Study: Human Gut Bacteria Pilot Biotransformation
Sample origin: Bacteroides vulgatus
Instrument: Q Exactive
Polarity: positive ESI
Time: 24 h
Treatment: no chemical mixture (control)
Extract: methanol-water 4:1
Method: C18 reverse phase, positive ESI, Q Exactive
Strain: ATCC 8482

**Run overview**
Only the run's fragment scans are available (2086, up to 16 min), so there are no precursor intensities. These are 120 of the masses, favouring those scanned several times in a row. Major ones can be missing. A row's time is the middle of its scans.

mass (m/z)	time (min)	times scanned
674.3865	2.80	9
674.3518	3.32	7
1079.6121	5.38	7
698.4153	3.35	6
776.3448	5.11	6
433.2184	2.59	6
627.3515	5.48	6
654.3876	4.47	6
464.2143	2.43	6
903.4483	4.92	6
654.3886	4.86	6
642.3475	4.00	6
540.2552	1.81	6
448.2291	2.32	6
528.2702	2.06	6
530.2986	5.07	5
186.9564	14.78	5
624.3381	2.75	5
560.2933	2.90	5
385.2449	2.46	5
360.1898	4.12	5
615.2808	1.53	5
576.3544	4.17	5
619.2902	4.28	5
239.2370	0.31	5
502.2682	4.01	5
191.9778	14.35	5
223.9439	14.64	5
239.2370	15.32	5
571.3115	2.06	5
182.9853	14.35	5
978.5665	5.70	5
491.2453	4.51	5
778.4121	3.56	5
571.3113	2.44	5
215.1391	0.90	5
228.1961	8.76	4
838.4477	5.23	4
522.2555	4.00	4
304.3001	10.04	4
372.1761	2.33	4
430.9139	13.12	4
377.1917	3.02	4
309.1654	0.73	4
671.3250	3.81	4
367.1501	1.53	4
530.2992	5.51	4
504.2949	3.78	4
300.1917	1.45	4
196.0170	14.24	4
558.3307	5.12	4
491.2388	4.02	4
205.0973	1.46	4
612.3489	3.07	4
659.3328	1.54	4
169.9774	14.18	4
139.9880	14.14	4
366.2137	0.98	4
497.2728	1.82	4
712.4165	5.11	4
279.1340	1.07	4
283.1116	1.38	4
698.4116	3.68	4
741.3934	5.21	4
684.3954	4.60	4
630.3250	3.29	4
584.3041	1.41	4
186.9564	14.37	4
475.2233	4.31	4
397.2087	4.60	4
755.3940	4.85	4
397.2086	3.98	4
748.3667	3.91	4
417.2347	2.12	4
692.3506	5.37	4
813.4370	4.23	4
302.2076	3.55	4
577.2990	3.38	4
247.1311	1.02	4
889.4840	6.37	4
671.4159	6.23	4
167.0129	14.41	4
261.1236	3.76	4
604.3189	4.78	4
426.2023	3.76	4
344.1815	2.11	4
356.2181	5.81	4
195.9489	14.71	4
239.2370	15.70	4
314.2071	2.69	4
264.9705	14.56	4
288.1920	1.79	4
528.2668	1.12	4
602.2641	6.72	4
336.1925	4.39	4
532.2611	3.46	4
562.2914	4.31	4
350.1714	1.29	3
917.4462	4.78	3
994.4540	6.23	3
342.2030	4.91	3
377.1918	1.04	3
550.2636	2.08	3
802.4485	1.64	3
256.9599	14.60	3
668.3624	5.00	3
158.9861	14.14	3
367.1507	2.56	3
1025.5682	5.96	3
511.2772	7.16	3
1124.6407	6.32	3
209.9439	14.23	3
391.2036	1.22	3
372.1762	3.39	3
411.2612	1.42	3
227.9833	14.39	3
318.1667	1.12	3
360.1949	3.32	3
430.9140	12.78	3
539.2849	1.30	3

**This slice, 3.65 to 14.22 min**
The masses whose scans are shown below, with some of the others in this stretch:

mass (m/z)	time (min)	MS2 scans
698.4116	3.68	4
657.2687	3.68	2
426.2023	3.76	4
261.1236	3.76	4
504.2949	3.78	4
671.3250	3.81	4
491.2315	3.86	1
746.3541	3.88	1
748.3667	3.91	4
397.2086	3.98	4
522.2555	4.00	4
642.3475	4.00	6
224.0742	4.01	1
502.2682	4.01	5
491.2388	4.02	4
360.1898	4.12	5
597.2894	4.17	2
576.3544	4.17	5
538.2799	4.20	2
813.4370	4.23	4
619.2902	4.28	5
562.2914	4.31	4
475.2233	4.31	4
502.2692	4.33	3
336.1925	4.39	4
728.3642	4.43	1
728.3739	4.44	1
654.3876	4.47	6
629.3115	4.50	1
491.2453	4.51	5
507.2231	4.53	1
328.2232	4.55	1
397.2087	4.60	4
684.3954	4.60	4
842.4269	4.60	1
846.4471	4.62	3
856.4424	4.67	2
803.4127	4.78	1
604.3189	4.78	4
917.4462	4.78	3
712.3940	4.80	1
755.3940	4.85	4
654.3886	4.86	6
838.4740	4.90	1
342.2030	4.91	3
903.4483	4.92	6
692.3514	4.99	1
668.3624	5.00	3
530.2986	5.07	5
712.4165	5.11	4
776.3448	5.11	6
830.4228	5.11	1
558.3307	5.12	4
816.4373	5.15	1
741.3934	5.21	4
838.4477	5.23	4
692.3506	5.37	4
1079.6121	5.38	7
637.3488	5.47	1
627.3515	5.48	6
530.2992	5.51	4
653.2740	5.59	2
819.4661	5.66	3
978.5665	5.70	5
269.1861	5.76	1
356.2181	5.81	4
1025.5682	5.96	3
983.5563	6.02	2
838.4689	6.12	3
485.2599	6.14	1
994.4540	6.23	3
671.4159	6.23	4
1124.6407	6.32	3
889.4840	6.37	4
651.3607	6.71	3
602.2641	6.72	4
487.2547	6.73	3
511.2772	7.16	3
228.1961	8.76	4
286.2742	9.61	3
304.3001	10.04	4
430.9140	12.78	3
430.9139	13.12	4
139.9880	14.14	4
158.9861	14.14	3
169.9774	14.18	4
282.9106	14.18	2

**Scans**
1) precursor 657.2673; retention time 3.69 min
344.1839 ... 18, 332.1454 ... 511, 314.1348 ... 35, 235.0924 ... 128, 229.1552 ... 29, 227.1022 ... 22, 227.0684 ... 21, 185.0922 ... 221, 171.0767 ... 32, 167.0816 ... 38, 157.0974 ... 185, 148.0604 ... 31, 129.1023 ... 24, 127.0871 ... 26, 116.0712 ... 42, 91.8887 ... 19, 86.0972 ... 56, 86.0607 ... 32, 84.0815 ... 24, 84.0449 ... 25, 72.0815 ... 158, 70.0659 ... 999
By mass alone: 157.0974 C7H13N2O2+, 86.0972 C5H12N+, 72.0815 C4H10N+, 70.0659 C4H8N+.

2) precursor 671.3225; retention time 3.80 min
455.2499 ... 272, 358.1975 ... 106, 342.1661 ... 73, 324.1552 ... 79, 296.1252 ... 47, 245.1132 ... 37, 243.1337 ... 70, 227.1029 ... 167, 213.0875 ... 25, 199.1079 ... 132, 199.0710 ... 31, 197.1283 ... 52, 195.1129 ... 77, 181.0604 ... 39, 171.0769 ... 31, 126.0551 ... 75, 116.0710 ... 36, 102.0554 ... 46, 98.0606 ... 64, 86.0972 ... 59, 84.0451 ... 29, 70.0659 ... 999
Likely formula C29H46N6O12 ([M+H]+, ion C29H47N6O12+). Class: Polypeptides.
Peaks: 358.1975 C16H28N3O6+ | 342.1661 C15H24N3O6+ | 324.1552 C15H22N3O5+ | 296.1252 C13H18N3O5+ | 243.1337 C11H19N2O4+ | 227.1029 C10H15N2O4+ | 199.1079 C9H15N2O3+ | 197.1283 C10H17N2O2+ | 195.1129 C10H15N2O2+ | 126.0551 C6H8NO2+ | 102.0554 C4H8NO2+ | 98.0606 C5H8NO+ | 86.0972 C5H12N+ | 70.0659 C4H8N+

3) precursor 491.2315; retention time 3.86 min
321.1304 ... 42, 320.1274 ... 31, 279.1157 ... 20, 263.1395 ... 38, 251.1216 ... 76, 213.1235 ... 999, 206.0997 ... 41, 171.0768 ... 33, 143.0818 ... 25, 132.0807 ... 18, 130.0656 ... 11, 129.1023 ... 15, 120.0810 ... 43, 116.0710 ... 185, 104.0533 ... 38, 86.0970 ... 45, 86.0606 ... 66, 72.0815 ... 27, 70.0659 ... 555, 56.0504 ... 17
Likely formula C24H34N4O5S ([M+H]+, ion C24H35N4O5S+). Class: Polypeptides.
Peaks: 321.1304 C21H21OS+ | 251.1216 C13H19N2OS+ | 213.1235 C10H17N2O3+ | 206.0997 C12H16NS+ | 120.0810 C8H10N+ | 116.0710 C5H10NO2+ | 86.0970 C5H12N+ | 86.0606 C4H8NO+ | 70.0659 C4H8N+
Candidates for C24H34N4O5S [M+H]+, with the chance of each: CSCCC(N)C(=O)NC(Cc1ccccc1)C(=O)N1CCCC1C(=O)N1CCCC1C(=O)O (in silico) (0.21) | something else (0.79)

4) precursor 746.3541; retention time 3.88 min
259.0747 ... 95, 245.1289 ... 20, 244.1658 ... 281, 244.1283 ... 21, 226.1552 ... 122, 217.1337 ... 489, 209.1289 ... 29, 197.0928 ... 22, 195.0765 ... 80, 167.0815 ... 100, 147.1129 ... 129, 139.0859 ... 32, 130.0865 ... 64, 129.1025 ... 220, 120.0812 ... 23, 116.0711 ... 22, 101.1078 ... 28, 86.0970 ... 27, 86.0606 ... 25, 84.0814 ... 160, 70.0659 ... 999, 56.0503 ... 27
Ion formula C35H52N7O9S+; adduct and structure open. Class: Polypeptides.
Peaks: 244.1658 C11H22N3O3+ | 226.1552 C11H20N3O2+ | 217.1337 C13H17N2O+ | 195.0765 C9H11N2O3+ | 167.0815 C8H11N2O2+ | 147.1129 C6H15N2O2+ | 130.0865 C6H12NO2+ | 129.1025 C6H13N2O+ | 84.0814 C5H10N+ | 70.0659 C4H8N+

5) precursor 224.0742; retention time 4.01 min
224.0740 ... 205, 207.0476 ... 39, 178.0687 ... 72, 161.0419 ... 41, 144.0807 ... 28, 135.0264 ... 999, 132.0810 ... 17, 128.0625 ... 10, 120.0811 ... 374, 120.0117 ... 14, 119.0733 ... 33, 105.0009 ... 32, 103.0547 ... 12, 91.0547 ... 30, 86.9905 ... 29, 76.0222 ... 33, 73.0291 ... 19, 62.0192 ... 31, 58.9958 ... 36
[M+H]+ of C11H13NO2S; best candidate, uncertain: 2-benzyl-1,3-thiazolidine-4-carboxylic acid, O=C(O)C1CSC(Cc2ccccc2)N1. Class: Carboxylic acids and derivatives.
Peaks: 224.0740 C11H14NO2S+ (precursor) | 178.0687 C10H12NS+ (CH2O2 lost) | 161.0419 C10H9S+ (CH5NO2 lost) | 135.0264 C8H7S+ (C3H7NO2 lost) | 120.0811 C8H10N+ (C3H4O2S lost)
Candidates for C11H13NO2S [M+H]+, with the chance of each: 2-benzyl-1,3-thiazolidine-4-carboxylic acid, O=C(O)C1CSC(Cc2ccccc2)N1 (0.68) | 2-(4-methylphenyl)-1,3-thiazolidine-4-carboxylic acid, Cc1ccc(C2NC(C(=O)O)CS2)cc1 (0.04) | something else (0.28)

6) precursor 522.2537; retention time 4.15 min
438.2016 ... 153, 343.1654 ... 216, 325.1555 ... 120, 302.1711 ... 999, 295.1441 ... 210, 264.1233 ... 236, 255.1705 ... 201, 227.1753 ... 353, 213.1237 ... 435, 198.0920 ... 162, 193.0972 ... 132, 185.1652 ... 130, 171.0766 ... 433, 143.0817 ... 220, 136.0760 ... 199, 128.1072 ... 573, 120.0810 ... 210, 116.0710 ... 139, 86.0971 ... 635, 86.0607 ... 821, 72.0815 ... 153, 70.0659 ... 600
Likely formula C24H35N5O8 ([M+H]+, ion C24H36N5O8+). A better scan would help confirm this.
Peaks: 343.1654 C19H23N2O4+ (C5H13N3O4 lost) | 325.1555 C19H21N2O3+ (C5H15N3O5 lost) | 302.1711 C13H24N3O5+ | 295.1441 C18H19N2O2+ | 264.1233 C14H18NO4+ | 255.1705 C13H23N2O3+ | 227.1753 C12H23N2O2+ | 213.1237 C10H17N2O3+ | 198.0920 C13H12NO+ | 193.0972 C10H13N2O2+ | 185.1652 C10H21N2O+ | 171.0766 C7H11N2O3+ | 143.0817 C6H11N2O2+ | 136.0760 C8H10NO+ | 128.1072 C7H14NO+ | 120.0810 C8H10N+ | 116.0710 C5H10NO2+ | 86.0971 C5H12N+ | 86.0607 C4H8NO+ | 72.0815 C4H10N+ | 70.0659 C4H8N+

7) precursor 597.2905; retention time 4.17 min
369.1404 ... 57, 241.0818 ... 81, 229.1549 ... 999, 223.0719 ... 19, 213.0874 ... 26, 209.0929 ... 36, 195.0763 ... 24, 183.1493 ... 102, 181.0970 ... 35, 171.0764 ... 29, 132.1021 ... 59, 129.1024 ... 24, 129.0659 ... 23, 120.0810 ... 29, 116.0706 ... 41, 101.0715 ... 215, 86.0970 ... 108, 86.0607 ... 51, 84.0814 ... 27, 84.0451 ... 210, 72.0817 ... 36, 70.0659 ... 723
Likely formula C26H40N6O10 ([M+H]+, ion C26H41N6O10+).
Peaks: 369.1404 C15H21N4O7+ | 241.0818 C10H13N2O5+ | 229.1549 C11H21N2O3+ | 183.1493 C10H19N2O+ | 132.1021 C6H14NO2+ | 116.0706 C5H10NO2+ | 101.0715 C4H9N2O+ | 86.0970 C5H12N+ | 86.0607 C4H8NO+ | 84.0451 C4H6NO+ | 70.0659 C4H8N+

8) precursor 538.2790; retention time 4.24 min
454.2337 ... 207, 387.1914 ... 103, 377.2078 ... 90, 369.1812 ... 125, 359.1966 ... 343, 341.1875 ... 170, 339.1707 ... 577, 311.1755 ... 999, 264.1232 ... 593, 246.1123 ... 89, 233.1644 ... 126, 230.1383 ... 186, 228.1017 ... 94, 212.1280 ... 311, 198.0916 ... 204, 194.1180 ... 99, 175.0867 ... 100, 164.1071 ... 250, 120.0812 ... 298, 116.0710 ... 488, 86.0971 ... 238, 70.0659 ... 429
Tentative composition C26H40N3O9+. A better scan would help confirm this.
Peaks: 454.2337 C25H32N3O5+ | 387.1914 C21H27N2O5+ (C5H13NO4 lost) | 377.2078 C20H29N2O5+ (C6H11NO4 lost) | 359.1966 C20H27N2O4+ (C6H13NO5 lost) | 341.1875 C20H25N2O3+ (C6H15NO6 lost) | 311.1755 C19H23N2O2+ | 264.1232 C14H18NO4+ | 246.1123 C14H16NO3+ | 233.1644 C14H21N2O+ | 230.1383 C11H20NO4+ | 228.1017 C14H14NO2+ | 212.1280 C11H18NO3+ | 198.0916 C13H12NO+ | 194.1180 C11H16NO2+ | 175.0867 C10H11N2O+ | 164.1071 C10H14NO+ | 120.0812 C8H10N+ | 116.0710 C5H10NO2+ | 86.0971 C5H12N+ | 70.0659 C4H8N+

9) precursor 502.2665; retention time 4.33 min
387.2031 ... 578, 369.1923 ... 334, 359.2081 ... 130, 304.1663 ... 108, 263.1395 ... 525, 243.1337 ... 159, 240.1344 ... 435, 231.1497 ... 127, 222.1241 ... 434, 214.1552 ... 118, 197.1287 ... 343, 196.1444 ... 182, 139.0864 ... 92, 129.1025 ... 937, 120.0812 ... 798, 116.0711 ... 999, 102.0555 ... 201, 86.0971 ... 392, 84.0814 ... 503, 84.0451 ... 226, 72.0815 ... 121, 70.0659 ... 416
Likely formula C25H35N5O6 ([M+H]+, ion C25H36N5O6+).
Peaks: 387.2031 C20H27N4O4+ (C5H9NO2 lost) | 369.1923 C20H25N4O3+ (C5H11NO3 lost) | 359.2081 C19H27N4O3+ (C6H9NO3 lost) | 304.1663 C16H22N3O3+ (C9H14N2O3 lost) | 263.1395 C14H19N2O3+ | 243.1337 C11H19N2O4+ | 240.1344 C11H18N3O3+ | 231.1497 C14H19N2O+ | 222.1241 C11H16N3O2+ | 214.1552 C10H20N3O2+ | 197.1287 C10H17N2O2+ | 196.1444 C10H18N3O+ | 139.0864 C7H11N2O+ | 129.1025 C6H13N2O+ | 120.0812 C8H10N+ | 116.0711 C5H10NO2+ | 102.0555 C4H8NO2+ | 86.0971 C5H12N+ | 84.0814 C5H10N+ | 84.0451 C4H6NO+ | 72.0815 C4H10N+ | 70.0659 C4H8N+
Candidates for C25H35N5O6 [M+H]+, with the chance of each: NCCCCC(NC(=O)C1CCC(=O)N1)C(=O)NC(Cc1ccccc1)C(=O)N1CCCC1C(=O)O (in silico) (0.20) | something else (0.80)

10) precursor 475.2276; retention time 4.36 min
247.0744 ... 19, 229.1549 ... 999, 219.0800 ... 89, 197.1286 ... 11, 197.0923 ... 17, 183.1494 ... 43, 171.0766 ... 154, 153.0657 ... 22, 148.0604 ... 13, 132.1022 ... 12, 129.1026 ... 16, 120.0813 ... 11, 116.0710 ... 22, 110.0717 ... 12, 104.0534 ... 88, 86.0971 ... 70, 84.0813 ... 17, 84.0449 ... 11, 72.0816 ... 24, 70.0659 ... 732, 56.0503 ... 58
By mass alone: 171.0766 C7H11N2O3+, 86.0971 C5H12N+, 70.0659 C4H8N+, 56.0503 C3H6N+. Tentative formulas, best first: C25H35N2O5S+ 0.13.

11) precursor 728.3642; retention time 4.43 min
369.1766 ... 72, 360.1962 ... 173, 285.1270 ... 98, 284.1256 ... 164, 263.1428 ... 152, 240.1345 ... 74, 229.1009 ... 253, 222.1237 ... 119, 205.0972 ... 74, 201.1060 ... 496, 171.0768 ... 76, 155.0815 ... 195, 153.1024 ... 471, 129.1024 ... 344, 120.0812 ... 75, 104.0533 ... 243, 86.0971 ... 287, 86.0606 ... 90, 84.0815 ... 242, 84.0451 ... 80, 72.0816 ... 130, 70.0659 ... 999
Tentative composition C32H54N7O10S+.
Peaks: 240.1345 C11H18N3O3+ | 222.1237 C11H16N3O2+ | 205.0972 C11H13N2O2+ | 201.1060 C9H17N2OS+ | 171.0768 C7H11N2O3+ | 155.0815 C7H11N2O2+ | 153.1024 C8H13N2O+ | 129.1024 C6H13N2O+ | 120.0812 C8H10N+ | 104.0533 C4H10NS+ | 86.0971 C5H12N+ | 86.0606 C4H8NO+ | 84.0815 C5H10N+ | 84.0451 C4H6NO+ | 72.0816 C4H10N+ | 70.0659 C4H8N+

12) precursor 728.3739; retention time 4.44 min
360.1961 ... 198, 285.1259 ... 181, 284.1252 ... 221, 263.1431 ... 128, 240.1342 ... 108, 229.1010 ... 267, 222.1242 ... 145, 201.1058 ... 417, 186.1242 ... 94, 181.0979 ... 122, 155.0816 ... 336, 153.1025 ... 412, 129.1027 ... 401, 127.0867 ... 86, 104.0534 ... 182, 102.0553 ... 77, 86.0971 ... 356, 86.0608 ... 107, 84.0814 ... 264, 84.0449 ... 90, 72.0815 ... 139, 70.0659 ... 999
By mass alone: 155.0816 C7H11N2O2+, 153.1025 C8H13N2O+, 129.1027 C6H13N2O+, 127.0867 C6H11N2O+, 102.0553 C4H8NO2+, 86.0971 C5H12N+, 86.0608 C4H8NO+, 84.0814 C5H10N+, 84.0449 C4H6NO+, 72.0815 C4H10N+, 70.0659 C4H8N+.

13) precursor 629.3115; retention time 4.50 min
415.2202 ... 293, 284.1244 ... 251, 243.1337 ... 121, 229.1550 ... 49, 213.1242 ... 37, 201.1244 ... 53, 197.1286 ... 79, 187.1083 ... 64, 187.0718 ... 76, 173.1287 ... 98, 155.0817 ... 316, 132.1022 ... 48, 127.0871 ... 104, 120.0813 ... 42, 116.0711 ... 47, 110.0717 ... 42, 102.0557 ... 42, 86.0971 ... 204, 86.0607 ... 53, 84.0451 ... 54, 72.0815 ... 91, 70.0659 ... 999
Likely formula C27H44N6O11 ([M+H]+, ion C27H45N6O11+).
Peaks: 284.1244 C12H18N3O5+ | 243.1337 C11H19N2O4+ | 229.1550 C11H21N2O3+ | 201.1244 C9H17N2O3+ | 197.1286 C10H17N2O2+ | 187.1083 C8H15N2O3+ | 187.0718 C7H11N2O4+ | 173.1287 C8H17N2O2+ | 155.0817 C7H11N2O2+ | 132.1022 C6H14NO2+ | 127.0871 C6H11N2O+ | 120.0813 C8H10N+ | 116.0711 C5H10NO2+ | 110.0717 C5H8N3+ | 102.0557 C4H8NO2+ | 86.0971 C5H12N+ | 86.0607 C4H8NO+ | 84.0451 C4H6NO+ | 72.0815 C4H10N+ | 70.0659 C4H8N+

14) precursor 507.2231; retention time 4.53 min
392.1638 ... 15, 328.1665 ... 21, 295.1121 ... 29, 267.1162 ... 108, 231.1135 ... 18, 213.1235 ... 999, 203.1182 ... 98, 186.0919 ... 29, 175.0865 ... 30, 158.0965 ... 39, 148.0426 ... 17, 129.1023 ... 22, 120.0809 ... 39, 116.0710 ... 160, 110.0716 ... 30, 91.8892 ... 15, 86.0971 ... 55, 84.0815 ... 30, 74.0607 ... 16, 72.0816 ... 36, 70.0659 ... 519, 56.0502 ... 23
By mass alone: 116.0710 C5H10NO2+, 86.0971 C5H12N+, 70.0659 C4H8N+.

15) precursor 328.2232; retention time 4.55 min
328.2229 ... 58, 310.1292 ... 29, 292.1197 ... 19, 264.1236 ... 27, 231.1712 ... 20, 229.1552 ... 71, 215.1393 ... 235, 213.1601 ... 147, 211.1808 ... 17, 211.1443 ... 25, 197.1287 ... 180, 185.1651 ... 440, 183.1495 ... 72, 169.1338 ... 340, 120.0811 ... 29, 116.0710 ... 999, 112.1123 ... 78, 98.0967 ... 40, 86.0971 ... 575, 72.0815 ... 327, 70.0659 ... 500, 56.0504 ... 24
Likely formula C16H29N3O4 ([M+H]+, ion C16H30N3O4+). Class: Carboxylic acids and derivatives.
Peaks: 328.2229 C16H30N3O4+ (precursor) | 229.1552 C11H21N2O3+ (C5H9NO lost) | 215.1393 C10H19N2O3+ (C6H11NO lost) | 213.1601 C11H21N2O2+ (C5H9NO2 lost) | 197.1287 C10H17N2O2+ (C6H13NO2 lost) | 185.1651 C10H21N2O+ (C6H9NO3 lost) | 183.1495 C10H19N2O+ (C6H11NO3 lost) | 169.1338 C9H17N2O+ (C7H13NO3 lost) | 116.0710 C5H10NO2+ | 112.1123 C7H14N+ | 98.0967 C6H12N+ | 86.0971 C5H12N+ | 72.0815 C4H10N+ | 70.0659 C4H8N+
Candidates for C16H29N3O4 [M+H]+, with the chance of each: Ile-Val-Pro, CCC(C)C(N)C(=O)NC(C(=O)N1CCCC1C(=O)O)C(C)C (0.14) | Leu-Val-Pro, CC(C)CC(N)C(=O)NC(C(=O)N1CCCC1C(=O)O)C(C)C (0.06) | Val-Ile-Pro, CCC(C)C(NC(=O)C(N)C(C)C)C(=O)N1CCCC1C(=O)O (0.06) | something else (0.74)

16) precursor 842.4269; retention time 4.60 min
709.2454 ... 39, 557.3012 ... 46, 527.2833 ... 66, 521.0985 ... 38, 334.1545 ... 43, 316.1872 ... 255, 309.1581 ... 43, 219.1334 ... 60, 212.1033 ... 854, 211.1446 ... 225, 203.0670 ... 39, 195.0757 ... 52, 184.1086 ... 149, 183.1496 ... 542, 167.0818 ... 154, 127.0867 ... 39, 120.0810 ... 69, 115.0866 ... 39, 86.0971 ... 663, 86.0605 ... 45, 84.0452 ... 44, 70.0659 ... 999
Likely formula C36H59N9O14 ([M+H]+, ion C36H60N9O14+).
Peaks: 316.1872 C14H26N3O5+ | 309.1581 C15H17N8+ | 212.1033 C9H14N3O3+ | 211.1446 C11H19N2O2+ | 184.1086 C8H14N3O2+ | 183.1496 C10H19N2O+ | 167.0818 C8H11N2O2+ | 120.0810 C8H10N+ | 86.0971 C5H12N+ | 86.0605 C4H8NO+ | 84.0452 C4H6NO+ | 70.0659 C4H8N+

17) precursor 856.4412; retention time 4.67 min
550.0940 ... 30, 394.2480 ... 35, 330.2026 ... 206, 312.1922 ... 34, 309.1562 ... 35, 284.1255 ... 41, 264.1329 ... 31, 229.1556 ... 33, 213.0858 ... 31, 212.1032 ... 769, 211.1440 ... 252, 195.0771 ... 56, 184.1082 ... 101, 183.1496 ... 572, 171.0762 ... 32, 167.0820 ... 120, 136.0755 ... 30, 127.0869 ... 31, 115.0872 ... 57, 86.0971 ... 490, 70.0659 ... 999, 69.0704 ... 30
Tentative composition C37H62N9O14+.
Peaks: 330.2026 C15H28N3O5+ | 212.1032 C9H14N3O3+ | 211.1440 C11H19N2O2+ | 195.0771 C9H11N2O3+ | 184.1082 C8H14N3O2+ | 183.1496 C10H19N2O+ | 167.0820 C8H11N2O2+ | 115.0872 C5H11N2O+ | 86.0971 C5H12N+ | 70.0659 C4H8N+

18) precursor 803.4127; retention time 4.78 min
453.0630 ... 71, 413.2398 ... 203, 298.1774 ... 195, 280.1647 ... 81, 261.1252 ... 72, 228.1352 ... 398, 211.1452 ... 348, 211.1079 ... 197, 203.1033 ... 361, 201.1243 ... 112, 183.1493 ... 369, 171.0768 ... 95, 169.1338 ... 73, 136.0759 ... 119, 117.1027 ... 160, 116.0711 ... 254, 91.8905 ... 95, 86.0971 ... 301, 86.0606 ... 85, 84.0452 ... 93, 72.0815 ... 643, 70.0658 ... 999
By mass alone: 171.0768 C7H11N2O3+, 169.1338 C9H17N2O+, 136.0759 C8H10NO+, 117.1027 C5H13N2O+, 116.0711 C5H10NO2+, 86.0971 C5H12N+, 86.0606 C4H8NO+, 84.0452 C4H6NO+, 72.0815 C4H10N+, 70.0658 C4H8N+.

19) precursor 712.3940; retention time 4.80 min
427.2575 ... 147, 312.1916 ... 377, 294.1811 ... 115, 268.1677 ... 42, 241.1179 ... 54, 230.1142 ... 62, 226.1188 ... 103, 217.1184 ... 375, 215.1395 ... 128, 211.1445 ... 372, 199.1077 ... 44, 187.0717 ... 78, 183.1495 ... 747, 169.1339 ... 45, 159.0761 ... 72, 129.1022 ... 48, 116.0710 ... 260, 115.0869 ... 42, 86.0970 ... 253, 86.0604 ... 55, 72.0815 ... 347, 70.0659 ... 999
By mass alone: 159.0761 C6H11N2O3+, 116.0710 C5H10NO2+, 86.0970 C5H12N+, 86.0604 C4H8NO+, 72.0815 C4H10N+, 70.0659 C4H8N+.

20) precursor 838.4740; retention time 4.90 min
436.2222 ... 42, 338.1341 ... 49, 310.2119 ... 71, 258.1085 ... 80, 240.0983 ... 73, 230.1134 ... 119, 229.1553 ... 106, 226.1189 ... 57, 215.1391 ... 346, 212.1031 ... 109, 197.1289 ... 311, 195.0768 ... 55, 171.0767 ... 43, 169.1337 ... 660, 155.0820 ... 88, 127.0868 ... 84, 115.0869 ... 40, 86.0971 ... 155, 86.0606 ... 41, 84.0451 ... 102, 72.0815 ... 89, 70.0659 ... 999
By mass alone: 155.0820 C7H11N2O2+, 127.0868 C6H11N2O+, 86.0971 C5H12N+, 84.0451 C4H6NO+, 72.0815 C4H10N+, 70.0659 C4H8N+.

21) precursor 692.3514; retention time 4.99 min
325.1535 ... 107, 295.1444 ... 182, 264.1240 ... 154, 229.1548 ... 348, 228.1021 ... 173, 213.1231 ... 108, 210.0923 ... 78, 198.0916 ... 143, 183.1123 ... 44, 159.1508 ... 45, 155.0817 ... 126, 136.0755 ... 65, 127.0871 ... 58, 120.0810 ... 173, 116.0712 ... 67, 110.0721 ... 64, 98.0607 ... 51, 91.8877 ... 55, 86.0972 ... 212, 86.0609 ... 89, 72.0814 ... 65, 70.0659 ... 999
Likely formula C33H49N5O11 ([M+H]+, ion C33H50N5O11+). Class: Carboxylic acids and derivatives.
Peaks: 295.1444 C18H19N2O2+ | 229.1548 C11H21N2O3+ | 228.1021 C14H14NO2+ | 213.1231 C10H17N2O3+ | 210.0923 C14H12NO+ | 198.0916 C13H12NO+ | 183.1123 C9H15N2O2+ | 155.0817 C7H11N2O2+ | 136.0755 C8H10NO+ | 127.0871 C6H11N2O+ | 120.0810 C8H10N+ | 116.0712 C5H10NO2+ | 110.0721 C5H8N3+ | 98.0607 C5H8NO+ | 86.0972 C5H12N+ | 86.0609 C4H8NO+ | 72.0814 C4H10N+ | 70.0659 C4H8N+

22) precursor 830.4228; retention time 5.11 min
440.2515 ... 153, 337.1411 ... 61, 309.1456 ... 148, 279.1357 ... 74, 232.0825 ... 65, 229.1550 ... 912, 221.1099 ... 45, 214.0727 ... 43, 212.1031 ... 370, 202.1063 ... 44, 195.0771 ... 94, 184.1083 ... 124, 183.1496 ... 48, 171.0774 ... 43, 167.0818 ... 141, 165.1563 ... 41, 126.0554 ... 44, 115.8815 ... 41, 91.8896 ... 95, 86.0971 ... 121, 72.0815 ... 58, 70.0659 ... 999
By mass alone: 167.0818 C8H11N2O2+, 86.0971 C5H12N+, 72.0815 C4H10N+, 70.0659 C4H8N+.

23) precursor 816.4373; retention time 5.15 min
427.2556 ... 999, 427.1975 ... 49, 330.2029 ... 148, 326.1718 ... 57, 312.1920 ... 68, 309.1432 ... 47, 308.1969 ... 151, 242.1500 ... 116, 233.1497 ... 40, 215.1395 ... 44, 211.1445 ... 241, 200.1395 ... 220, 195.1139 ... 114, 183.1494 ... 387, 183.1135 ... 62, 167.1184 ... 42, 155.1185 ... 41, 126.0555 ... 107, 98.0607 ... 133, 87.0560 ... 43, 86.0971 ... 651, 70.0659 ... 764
By mass alone: 126.0555 C6H8NO2+, 98.0607 C5H8NO+, 86.0971 C5H12N+, 70.0659 C4H8N+.

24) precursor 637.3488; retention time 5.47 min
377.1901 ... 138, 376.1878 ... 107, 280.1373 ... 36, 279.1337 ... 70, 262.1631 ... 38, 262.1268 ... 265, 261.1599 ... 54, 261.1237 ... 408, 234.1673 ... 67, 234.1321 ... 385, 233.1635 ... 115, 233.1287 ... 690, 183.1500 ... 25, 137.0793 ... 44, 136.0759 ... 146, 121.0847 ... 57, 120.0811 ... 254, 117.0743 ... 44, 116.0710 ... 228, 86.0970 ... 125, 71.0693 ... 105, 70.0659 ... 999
By mass alone: 136.0759 C8H10NO+, 120.0811 C8H10N+, 116.0710 C5H10NO2+, 86.0970 C5H12N+, 70.0659 C4H8N+.

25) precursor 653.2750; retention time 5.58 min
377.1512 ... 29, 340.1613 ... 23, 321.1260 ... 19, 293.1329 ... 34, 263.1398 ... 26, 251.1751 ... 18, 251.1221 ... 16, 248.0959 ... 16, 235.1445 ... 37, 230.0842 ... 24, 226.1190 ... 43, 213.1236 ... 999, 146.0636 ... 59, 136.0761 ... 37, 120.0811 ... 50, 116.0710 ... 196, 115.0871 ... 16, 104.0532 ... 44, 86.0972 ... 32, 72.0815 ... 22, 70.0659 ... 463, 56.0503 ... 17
By mass alone: 120.0811 C8H10N+, 116.0710 C5H10NO2+, 70.0659 C4H8N+. Tentative formulas, best first: C31H45N2O11S+ 0.22.

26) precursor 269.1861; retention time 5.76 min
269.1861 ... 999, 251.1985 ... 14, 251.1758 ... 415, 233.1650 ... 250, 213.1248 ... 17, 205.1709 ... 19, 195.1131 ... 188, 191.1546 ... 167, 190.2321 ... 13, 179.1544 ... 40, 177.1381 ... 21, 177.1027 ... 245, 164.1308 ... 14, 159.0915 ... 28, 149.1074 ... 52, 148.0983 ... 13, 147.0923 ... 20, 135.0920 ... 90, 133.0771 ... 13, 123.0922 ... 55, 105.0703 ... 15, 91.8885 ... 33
Likely formula C14H24N2O3 ([M+H]+, ion C14H25N2O3+).
Peaks: 269.1861 C14H25N2O3+ (precursor) | 251.1758 C14H23N2O2+ (H2O lost) | 233.1650 C14H21N2O+ (2 H2O lost) | 205.1709 C13H21N2+ (CH2O2 + H2O lost) | 195.1131 C10H15N2O2+ (C4H10O lost) | 191.1546 C12H19N2+ (C2H6O3 lost) | 179.1544 C11H19N2+ (C3H6O3 lost) | 177.1381 C11H17N2+ (C3H8O3 lost) | 149.1074 C9H13N2+ (C5H12O3 lost) | 147.0923 C9H11N2+ | 135.0920 C8H11N2+ (C6H14O3 lost) | 123.0922 C7H11N2+ (C7H14O3 lost)

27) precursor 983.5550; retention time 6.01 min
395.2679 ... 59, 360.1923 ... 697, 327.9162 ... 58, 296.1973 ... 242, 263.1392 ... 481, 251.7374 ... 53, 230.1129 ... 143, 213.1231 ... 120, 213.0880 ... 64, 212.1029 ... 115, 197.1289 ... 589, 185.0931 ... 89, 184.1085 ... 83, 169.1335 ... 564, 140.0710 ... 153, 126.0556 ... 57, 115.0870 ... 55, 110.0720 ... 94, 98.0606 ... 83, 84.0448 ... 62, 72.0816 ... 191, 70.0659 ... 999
Tentative composition C48H75N10O12+.
Peaks: 296.1973 C15H26N3O3+ | 263.1392 C14H19N2O3+ | 230.1129 C7H14N6O3+• | 213.1231 C10H17N2O3+ | 212.1029 C9H14N3O3+ | 197.1289 C10H17N2O2+ | 185.0931 C8H13N2O3+ | 184.1085 C8H14N3O2+ | 169.1335 C9H17N2O+ | 140.0710 C7H10NO2+ | 126.0556 C6H8NO2+ | 115.0870 C5H11N2O+ | 110.0720 C5H8N3+ | 98.0606 C5H8NO+ | 84.0448 C4H6NO+ | 72.0816 C4H10N+ | 70.0659 C4H8N+

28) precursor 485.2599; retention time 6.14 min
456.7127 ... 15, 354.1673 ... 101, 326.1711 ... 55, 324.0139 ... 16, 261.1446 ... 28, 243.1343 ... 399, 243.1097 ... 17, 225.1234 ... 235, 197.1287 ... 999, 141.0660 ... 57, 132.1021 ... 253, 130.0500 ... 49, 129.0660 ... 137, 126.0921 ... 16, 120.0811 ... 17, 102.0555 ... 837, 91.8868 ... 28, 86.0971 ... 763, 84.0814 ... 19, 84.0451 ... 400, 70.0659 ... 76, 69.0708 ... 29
Tentative composition C22H37N4O8+.
Peaks: 354.1673 C16H24N3O6+ (C6H13NO2 lost) | 326.1711 C15H24N3O5+ (C7H13NO3 lost) | 243.1343 C11H19N2O4+ | 225.1234 C11H17N2O3+ | 197.1287 C10H17N2O2+ | 141.0660 C6H9N2O2+ | 132.1021 C6H14NO2+ | 130.0500 C5H8NO3+ | 129.0660 C5H9N2O2+ | 102.0555 C4H8NO2+ | 86.0971 C5H12N+ | 84.0451 C4H6NO+ | 70.0659 C4H8N+

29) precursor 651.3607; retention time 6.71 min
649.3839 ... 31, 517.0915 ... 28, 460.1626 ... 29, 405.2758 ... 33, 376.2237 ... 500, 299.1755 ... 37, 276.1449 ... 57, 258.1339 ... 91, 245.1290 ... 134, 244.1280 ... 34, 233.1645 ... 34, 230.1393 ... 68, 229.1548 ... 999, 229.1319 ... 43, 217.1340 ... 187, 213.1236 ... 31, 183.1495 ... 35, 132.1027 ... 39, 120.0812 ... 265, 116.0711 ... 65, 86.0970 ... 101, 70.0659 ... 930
By mass alone: 120.0812 C8H10N+, 116.0711 C5H10NO2+, 86.0970 C5H12N+, 70.0659 C4H8N+.

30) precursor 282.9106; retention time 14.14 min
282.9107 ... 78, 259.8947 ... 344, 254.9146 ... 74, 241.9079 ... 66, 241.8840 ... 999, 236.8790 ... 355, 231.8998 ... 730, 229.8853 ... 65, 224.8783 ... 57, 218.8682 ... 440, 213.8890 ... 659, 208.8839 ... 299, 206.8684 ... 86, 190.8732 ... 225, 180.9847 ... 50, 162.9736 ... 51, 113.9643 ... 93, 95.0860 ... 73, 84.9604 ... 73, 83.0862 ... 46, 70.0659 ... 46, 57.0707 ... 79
Reads as inorganic or metal-containing ion.

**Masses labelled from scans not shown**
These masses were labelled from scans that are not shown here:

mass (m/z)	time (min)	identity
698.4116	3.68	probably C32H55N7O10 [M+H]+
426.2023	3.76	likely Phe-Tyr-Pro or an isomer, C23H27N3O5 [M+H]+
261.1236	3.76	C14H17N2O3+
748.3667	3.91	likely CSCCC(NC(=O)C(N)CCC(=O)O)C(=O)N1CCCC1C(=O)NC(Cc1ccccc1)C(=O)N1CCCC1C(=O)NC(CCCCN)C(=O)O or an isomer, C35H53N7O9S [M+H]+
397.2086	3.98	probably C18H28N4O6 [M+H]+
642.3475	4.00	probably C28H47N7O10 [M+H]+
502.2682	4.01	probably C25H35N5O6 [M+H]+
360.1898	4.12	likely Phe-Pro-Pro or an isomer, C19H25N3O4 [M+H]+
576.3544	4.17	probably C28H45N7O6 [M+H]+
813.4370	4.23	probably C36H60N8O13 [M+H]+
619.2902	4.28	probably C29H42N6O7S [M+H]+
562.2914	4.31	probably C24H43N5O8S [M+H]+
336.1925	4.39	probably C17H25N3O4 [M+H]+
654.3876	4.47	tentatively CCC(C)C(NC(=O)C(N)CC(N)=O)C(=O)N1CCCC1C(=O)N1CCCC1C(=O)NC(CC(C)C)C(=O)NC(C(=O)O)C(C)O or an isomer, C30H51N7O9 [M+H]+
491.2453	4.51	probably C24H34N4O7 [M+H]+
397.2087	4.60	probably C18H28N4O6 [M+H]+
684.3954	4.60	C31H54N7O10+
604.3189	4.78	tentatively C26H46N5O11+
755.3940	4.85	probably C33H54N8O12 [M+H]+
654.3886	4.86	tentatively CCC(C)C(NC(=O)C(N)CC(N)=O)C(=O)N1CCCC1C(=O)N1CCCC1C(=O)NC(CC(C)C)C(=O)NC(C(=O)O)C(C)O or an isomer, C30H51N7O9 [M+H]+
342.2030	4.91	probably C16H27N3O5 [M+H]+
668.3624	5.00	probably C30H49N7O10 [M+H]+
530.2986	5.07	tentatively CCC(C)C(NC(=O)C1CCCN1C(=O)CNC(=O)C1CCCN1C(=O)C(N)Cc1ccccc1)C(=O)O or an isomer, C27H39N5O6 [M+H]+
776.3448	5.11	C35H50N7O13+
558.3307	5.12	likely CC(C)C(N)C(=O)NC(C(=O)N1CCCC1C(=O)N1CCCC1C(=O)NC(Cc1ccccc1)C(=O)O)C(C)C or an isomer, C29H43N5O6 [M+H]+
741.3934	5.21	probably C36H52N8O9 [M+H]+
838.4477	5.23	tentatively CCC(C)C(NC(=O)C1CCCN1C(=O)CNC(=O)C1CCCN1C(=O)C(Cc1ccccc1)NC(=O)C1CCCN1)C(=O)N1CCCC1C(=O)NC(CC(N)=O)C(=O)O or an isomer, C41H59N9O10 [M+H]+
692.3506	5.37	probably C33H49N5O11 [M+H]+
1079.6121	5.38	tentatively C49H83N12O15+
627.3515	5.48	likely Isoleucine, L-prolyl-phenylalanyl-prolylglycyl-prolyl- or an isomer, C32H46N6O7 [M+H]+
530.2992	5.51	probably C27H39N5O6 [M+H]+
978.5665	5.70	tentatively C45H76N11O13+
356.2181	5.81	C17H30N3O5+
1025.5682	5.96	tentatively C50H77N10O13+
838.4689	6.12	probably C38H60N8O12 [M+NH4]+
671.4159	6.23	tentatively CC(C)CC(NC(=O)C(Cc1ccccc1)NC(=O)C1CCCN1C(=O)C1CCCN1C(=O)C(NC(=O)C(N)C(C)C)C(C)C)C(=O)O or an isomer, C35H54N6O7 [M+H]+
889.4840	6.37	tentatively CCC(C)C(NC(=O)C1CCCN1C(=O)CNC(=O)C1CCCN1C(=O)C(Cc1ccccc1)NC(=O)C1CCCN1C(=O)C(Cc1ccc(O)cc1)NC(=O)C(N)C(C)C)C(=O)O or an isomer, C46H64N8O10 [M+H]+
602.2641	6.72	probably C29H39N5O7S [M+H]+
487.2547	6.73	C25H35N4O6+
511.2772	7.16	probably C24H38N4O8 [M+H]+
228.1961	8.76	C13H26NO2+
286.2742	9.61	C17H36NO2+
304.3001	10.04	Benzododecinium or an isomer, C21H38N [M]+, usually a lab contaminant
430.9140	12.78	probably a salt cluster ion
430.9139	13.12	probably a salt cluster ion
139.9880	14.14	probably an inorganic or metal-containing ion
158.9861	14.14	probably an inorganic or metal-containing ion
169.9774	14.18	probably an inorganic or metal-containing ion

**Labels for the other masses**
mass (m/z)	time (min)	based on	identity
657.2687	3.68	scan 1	unknown
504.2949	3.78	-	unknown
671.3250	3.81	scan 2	probably C29H46N6O12 [M+H]+
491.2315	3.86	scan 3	probably C24H34N4O5S [M+H]+
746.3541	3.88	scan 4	C35H52N7O9S+
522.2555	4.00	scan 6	probably C24H35N5O8 [M+H]+
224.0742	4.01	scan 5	tentatively 2-benzyl-1,3-thiazolidine-4-carboxylic acid, C11H13NO2S [M+H]+
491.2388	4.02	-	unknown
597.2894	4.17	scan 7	probably C26H40N6O10 [M+H]+
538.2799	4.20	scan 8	tentatively C26H40N3O9+
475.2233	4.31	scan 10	unknown
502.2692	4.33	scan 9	probably C25H35N5O6 [M+H]+
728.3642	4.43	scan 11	tentatively C32H54N7O10S+
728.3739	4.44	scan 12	unknown
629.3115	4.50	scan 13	probably C27H44N6O11 [M+H]+
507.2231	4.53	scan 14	unknown
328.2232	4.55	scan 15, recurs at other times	probably C16H29N3O4 [M+H]+ (perhaps background, or a peak's tail)
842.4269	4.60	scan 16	probably C36H59N9O14 [M+H]+
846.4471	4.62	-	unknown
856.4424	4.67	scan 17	tentatively C37H62N9O14+
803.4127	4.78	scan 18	unknown
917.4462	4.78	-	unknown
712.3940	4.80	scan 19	unknown
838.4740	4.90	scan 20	unknown
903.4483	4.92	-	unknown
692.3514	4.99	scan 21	probably C33H49N5O11 [M+H]+
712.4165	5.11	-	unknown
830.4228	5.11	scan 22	unknown
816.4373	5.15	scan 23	unknown
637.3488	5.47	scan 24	unknown
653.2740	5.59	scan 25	unknown
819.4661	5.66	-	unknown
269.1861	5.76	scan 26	probably C14H24N2O3 [M+H]+
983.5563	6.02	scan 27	tentatively C48H75N10O12+
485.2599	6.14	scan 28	tentatively C22H37N4O8+
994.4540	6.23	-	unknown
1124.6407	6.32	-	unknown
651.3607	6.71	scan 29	unknown
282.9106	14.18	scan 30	probably an inorganic or metal-containing ion